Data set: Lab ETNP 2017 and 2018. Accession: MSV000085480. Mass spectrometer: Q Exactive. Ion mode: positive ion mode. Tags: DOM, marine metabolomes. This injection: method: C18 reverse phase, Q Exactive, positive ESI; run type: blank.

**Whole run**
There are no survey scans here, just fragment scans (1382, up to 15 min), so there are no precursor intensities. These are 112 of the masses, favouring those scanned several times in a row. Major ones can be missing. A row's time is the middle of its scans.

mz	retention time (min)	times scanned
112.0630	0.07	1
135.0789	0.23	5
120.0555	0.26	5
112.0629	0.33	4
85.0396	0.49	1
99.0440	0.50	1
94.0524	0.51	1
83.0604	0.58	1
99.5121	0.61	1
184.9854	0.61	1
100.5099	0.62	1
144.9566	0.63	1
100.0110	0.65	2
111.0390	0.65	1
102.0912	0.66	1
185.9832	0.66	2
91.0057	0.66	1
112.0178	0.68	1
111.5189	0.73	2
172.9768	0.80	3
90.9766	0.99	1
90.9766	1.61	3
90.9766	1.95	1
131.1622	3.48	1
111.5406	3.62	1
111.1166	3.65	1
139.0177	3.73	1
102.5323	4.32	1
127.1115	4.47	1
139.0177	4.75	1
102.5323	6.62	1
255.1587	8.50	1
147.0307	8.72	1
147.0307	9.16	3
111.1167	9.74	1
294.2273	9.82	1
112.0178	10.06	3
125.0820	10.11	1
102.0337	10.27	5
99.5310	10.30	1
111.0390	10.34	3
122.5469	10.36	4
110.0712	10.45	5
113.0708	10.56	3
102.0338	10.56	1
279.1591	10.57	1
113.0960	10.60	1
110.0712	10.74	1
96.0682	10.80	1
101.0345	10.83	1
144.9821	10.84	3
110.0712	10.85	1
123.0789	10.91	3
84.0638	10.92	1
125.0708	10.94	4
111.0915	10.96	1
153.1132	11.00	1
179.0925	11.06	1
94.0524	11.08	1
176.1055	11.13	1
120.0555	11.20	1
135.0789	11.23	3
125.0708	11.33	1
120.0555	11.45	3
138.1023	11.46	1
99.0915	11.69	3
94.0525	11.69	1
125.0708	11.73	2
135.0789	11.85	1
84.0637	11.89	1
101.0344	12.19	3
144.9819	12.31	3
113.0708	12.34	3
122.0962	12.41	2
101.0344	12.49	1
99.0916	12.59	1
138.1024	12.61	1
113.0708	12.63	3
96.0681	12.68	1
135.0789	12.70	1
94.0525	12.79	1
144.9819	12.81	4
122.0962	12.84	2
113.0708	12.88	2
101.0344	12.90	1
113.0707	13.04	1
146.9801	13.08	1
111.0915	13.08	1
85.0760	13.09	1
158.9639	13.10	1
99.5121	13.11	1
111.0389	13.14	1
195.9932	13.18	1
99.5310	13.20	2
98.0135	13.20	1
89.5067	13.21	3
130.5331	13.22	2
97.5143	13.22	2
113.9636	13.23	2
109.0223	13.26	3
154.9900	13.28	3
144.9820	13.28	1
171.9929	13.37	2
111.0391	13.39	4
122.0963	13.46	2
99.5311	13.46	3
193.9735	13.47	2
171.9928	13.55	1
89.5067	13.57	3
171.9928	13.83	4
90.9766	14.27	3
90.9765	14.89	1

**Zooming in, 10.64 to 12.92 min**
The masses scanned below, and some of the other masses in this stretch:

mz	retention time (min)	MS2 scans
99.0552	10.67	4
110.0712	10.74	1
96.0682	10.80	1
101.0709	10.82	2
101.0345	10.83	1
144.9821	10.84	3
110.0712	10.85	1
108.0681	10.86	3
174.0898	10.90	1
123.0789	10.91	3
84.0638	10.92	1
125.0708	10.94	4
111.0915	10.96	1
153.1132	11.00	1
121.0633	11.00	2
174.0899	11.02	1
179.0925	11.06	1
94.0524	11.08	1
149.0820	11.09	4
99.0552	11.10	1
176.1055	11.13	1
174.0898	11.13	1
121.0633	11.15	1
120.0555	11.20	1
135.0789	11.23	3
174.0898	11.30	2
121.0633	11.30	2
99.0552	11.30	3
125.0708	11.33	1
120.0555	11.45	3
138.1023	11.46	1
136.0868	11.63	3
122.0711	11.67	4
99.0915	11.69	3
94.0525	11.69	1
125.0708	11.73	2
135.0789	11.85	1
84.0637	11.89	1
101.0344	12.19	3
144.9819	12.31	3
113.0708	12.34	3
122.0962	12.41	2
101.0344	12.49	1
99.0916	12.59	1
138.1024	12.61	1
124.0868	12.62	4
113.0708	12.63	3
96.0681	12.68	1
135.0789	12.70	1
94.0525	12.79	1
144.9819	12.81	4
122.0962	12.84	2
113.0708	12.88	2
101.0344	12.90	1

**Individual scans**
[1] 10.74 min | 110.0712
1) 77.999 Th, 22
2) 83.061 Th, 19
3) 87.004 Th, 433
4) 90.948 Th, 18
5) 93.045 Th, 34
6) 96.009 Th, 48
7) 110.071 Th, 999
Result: Composition C5H8N3+; not identified further. This scan alone may not settle the call.

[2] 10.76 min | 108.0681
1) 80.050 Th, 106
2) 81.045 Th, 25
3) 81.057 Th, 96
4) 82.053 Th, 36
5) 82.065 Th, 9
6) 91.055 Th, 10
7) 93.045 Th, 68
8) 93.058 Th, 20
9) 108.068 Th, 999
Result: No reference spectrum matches. No confident formula. Mass differences fit HCN to 81.057. Low-mass fragments fit 93.045 C5H5N2+, 81.045 C4H5N2+, 80.050 C5H6N+.

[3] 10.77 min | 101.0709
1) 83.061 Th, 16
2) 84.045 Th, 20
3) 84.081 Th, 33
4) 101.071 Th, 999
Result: Ion C4H9N2O+, likely [M+H]+ of C4H8N2O; structure open. (p = 0.86).
Peak assignments:
  83.061 C4H7N2+ (loss of H2O)
  84.045 C4H6NO+ (loss of NH3)
  101.071 C4H9N2O+ precursor
Chance of each structure for C4H8N2O [M+H]+:
  [O-][N+]1=NCCCC1 (in silico) 0.09
  1-hydroxypyrrolidin-2-imine, N=C1CCCN1O 0.04
  none of these 0.87

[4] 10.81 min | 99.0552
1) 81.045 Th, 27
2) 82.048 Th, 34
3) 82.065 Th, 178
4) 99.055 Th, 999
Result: Tentative composition C4H7N2O+.

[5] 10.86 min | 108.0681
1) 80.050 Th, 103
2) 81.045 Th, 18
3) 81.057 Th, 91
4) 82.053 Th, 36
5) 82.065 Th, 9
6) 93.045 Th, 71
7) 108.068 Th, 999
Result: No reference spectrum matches. No confident formula. Mass differences fit HCN to 81.057. Low-mass fragments fit 93.045 C5H5N2+, 81.045 C4H5N2+, 80.050 C5H6N+.

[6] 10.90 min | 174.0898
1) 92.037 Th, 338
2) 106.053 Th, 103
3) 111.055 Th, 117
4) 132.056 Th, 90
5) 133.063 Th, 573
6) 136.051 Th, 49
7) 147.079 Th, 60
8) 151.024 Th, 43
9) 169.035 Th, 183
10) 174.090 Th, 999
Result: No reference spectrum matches. No confident formula. Mass differences fit HCN to 147.079. Low-mass fragments fit 132.056 C7H6N3+.

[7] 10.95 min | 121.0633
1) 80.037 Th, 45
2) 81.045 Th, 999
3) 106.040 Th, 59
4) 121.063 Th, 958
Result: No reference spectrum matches. No confident formula. Low-mass fragments fit 106.040 C5H4N3+, 81.045 C4H5N2+.

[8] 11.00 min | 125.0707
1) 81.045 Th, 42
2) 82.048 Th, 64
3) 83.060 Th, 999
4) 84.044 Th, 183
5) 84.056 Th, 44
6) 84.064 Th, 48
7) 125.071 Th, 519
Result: Ion C6H9N2O+, likely [M+H]+ of C6H8N2O; structure open. (p = 0.79).
Peak assignments:
  81.045 C4H5N2+ (loss of C2H4O)
  83.060 C4H7N2+ (loss of C2H2O)
  84.044 C4H6NO+ (loss of C2H3N)
  125.071 C6H9N2O+ precursor

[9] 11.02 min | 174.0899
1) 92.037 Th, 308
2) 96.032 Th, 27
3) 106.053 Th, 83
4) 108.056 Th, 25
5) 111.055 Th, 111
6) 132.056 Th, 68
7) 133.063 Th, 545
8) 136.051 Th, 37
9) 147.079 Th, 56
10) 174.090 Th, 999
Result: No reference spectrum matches. No confident formula. Mass differences fit HCN to 147.079. Low-mass fragments fit 132.056 C7H6N3+.

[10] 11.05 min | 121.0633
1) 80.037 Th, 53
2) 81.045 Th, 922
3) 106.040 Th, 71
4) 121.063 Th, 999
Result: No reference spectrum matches. No confident formula. Low-mass fragments fit 106.040 C5H4N3+, 81.045 C4H5N2+.

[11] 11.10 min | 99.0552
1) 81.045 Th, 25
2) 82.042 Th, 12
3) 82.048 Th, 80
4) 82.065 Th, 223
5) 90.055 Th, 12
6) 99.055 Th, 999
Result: Tentative composition C4H7N2O+.

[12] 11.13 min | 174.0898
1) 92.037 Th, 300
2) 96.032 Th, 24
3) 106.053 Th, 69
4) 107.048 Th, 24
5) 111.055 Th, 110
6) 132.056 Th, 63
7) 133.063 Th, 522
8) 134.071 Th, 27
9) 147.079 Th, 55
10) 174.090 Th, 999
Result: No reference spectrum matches. No confident formula. Mass differences fit HCN to 147.079. Low-mass fragments fit 134.071 C7H8N3+, 132.056 C7H6N3+.

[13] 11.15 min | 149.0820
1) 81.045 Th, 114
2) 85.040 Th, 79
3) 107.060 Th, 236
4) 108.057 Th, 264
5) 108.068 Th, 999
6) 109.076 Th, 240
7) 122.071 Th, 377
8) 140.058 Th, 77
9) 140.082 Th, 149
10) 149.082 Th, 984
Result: Ion C7H9N4+, likely [M+H]+ of C7H8N4; structure open. (p = 0.85).
Peak assignments:
  81.045 C4H5N2+ (loss of C3H4N2)
  107.060 C6H7N2+ (loss of CH2N2)
  108.057 C5H6N3+ (loss of C2H3N)
  108.068 C6H8N2+•
  109.076 C6H9N2+ (loss of CN2)
  122.071 C6H8N3+ (loss of HCN)
  149.082 C7H9N4+ precursor

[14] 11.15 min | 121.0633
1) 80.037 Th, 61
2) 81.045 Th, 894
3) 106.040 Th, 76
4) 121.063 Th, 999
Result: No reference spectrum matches. No confident formula. Low-mass fragments fit 106.040 C5H4N3+, 81.045 C4H5N2+.

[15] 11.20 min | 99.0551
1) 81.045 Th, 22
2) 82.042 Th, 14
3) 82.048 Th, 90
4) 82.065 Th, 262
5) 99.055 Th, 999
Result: Tentative composition C4H7N2O+.

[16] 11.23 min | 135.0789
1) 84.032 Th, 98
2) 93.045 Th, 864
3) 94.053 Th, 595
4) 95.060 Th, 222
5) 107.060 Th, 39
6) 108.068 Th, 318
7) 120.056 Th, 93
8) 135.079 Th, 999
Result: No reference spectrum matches. No confident formula. Mass differences fit HCN to 108.068. Low-mass fragments fit 120.056 C6H6N3+, 95.060 C5H7N2+, 93.045 C5H5N2+.

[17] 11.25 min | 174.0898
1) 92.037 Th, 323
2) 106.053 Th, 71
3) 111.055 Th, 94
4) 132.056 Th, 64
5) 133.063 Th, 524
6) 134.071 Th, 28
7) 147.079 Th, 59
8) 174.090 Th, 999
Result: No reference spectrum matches. No confident formula. Mass differences fit HCN to 147.079. Low-mass fragments fit 134.071 C7H8N3+, 132.056 C7H6N3+.

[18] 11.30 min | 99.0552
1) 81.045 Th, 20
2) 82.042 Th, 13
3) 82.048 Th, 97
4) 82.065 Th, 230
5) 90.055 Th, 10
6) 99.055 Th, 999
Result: Tentative composition C4H7N2O+.

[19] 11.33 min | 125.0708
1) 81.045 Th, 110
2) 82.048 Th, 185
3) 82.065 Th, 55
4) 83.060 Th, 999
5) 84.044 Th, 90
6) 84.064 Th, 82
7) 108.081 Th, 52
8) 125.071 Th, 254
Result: Ion C6H9N2O+, likely [M+H]+ of C6H8N2O; structure open. (p = 0.78).
Peak assignments:
  81.045 C4H5N2+ (loss of C2H4O)
  82.065 C5H8N+ (loss of HNCO)
  83.060 C4H7N2+ (loss of C2H2O)
  84.044 C4H6NO+ (loss of C2H3N)
  125.071 C6H9N2O+ precursor

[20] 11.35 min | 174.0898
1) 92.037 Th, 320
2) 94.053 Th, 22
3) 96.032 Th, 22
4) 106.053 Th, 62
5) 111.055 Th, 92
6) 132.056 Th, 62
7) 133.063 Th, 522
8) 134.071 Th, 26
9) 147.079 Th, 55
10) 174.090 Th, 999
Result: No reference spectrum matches. No confident formula. Mass differences fit HCN to 147.079. Low-mass fragments fit 134.071 C7H8N3+, 132.056 C7H6N3+.

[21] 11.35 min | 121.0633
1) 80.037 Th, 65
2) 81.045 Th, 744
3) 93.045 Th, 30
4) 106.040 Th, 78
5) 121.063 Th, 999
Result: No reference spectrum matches. No confident formula. Low-mass fragments fit 106.040 C5H4N3+, 81.045 C4H5N2+.

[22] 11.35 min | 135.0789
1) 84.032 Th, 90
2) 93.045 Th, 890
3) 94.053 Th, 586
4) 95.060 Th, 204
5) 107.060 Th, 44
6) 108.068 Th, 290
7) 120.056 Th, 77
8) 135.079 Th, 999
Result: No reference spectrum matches. No confident formula. Mass differences fit HCN to 108.068. Low-mass fragments fit 120.056 C6H6N3+, 95.060 C5H7N2+, 93.045 C5H5N2+.

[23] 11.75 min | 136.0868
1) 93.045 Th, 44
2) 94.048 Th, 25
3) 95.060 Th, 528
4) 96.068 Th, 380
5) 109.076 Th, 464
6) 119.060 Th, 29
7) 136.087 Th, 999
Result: Composition C7H10N3+; not identified further. (p = 1.00).
Peak assignments:
  93.045 C5H5N2+ (loss of C2H5N)
  95.060 C5H7N2+ (loss of C2H3N)
  109.076 C6H9N2+ (loss of HCN)
  119.060 C7H7N2+ (loss of NH3)
  136.087 C7H10N3+ precursor

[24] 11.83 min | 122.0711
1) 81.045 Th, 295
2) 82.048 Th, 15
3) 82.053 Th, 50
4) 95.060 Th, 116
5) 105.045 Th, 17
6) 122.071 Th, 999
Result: Composition C6H8N3+; not identified further. (p = 1.00).
Peak assignments:
  81.045 C4H5N2+ (loss of C2H3N)
  95.060 C5H7N2+ (loss of HCN)
  105.045 C6H5N2+ (loss of NH3)
  122.071 C6H8N3+ precursor

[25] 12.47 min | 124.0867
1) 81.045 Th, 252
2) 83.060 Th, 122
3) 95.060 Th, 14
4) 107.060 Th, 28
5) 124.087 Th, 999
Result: Composition C6H10N3+; not identified further. (p = 1.00).
Peak assignments:
  81.045 C4H5N2+ (loss of C2H5N)
  83.060 C4H7N2+ (loss of C2H3N)
  95.060 C5H7N2+ (loss of CH3N)
  107.060 C6H7N2+ (loss of NH3)
  124.087 C6H10N3+ precursor

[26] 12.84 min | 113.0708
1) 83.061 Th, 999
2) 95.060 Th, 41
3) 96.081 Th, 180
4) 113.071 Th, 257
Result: Ion C5H9N2O+, likely [M+H]+ of C5H8N2O; structure open. (p = 0.82).
Peak assignments:
  83.061 C4H7N2+ (loss of CH2O)
  95.060 C5H7N2+ (loss of H2O)
  113.071 C5H9N2O+ precursor

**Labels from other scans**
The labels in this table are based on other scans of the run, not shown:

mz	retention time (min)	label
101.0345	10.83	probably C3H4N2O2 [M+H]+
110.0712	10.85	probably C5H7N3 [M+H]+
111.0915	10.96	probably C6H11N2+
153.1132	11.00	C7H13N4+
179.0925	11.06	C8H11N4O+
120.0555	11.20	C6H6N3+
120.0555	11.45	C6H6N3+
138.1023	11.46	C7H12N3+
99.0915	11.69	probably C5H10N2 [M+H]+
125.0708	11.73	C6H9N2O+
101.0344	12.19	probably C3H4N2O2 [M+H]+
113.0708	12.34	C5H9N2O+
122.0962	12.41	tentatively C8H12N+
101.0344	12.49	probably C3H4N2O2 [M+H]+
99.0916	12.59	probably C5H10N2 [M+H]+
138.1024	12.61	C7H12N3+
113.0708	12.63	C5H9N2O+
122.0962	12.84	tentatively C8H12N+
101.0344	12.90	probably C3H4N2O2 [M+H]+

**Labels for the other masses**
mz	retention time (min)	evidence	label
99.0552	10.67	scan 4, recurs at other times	tentatively C4H7N2O+ (perhaps background, or a peak's tail)
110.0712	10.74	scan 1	probably C5H8N3+
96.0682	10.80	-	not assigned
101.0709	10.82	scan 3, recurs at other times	probably C4H8N2O [M+H]+ (perhaps background, or a peak's tail)
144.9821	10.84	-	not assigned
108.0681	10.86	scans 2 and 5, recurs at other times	not assigned (perhaps background, or a peak's tail)
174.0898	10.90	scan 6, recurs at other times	not assigned (perhaps background, or a peak's tail)
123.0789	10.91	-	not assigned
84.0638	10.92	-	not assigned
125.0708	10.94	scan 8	probably C6H8N2O [M+H]+
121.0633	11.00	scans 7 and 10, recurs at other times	not assigned (perhaps background, or a peak's tail)
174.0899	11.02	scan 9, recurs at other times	not assigned (perhaps background, or a peak's tail)
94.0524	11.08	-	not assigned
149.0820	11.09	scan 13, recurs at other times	probably C7H8N4 [M+H]+ (perhaps background, or a peak's tail)
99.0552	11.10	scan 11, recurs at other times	tentatively C4H7N2O+ (perhaps background, or a peak's tail)
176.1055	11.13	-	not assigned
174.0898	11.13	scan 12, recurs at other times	not assigned (perhaps background, or a peak's tail)
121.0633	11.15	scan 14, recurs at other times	not assigned (perhaps background, or a peak's tail)
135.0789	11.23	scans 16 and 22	not assigned
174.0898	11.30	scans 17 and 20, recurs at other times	not assigned (perhaps background, or a peak's tail)
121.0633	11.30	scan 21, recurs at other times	not assigned (perhaps background, or a peak's tail)
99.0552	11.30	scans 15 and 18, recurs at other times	tentatively C4H7N2O+ (perhaps background, or a peak's tail)
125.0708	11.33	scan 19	probably C6H8N2O [M+H]+
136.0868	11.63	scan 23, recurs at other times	C7H10N3+ (perhaps background, or a peak's tail)
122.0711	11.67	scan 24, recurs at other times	C6H8N3+ (perhaps background, or a peak's tail)
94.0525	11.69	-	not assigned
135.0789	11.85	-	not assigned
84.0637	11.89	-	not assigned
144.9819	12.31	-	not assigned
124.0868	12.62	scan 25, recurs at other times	C6H10N3+ (perhaps background, or a peak's tail)
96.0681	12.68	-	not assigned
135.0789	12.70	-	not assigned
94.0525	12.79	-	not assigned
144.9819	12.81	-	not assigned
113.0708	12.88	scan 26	probably C5H8N2O [M+H]+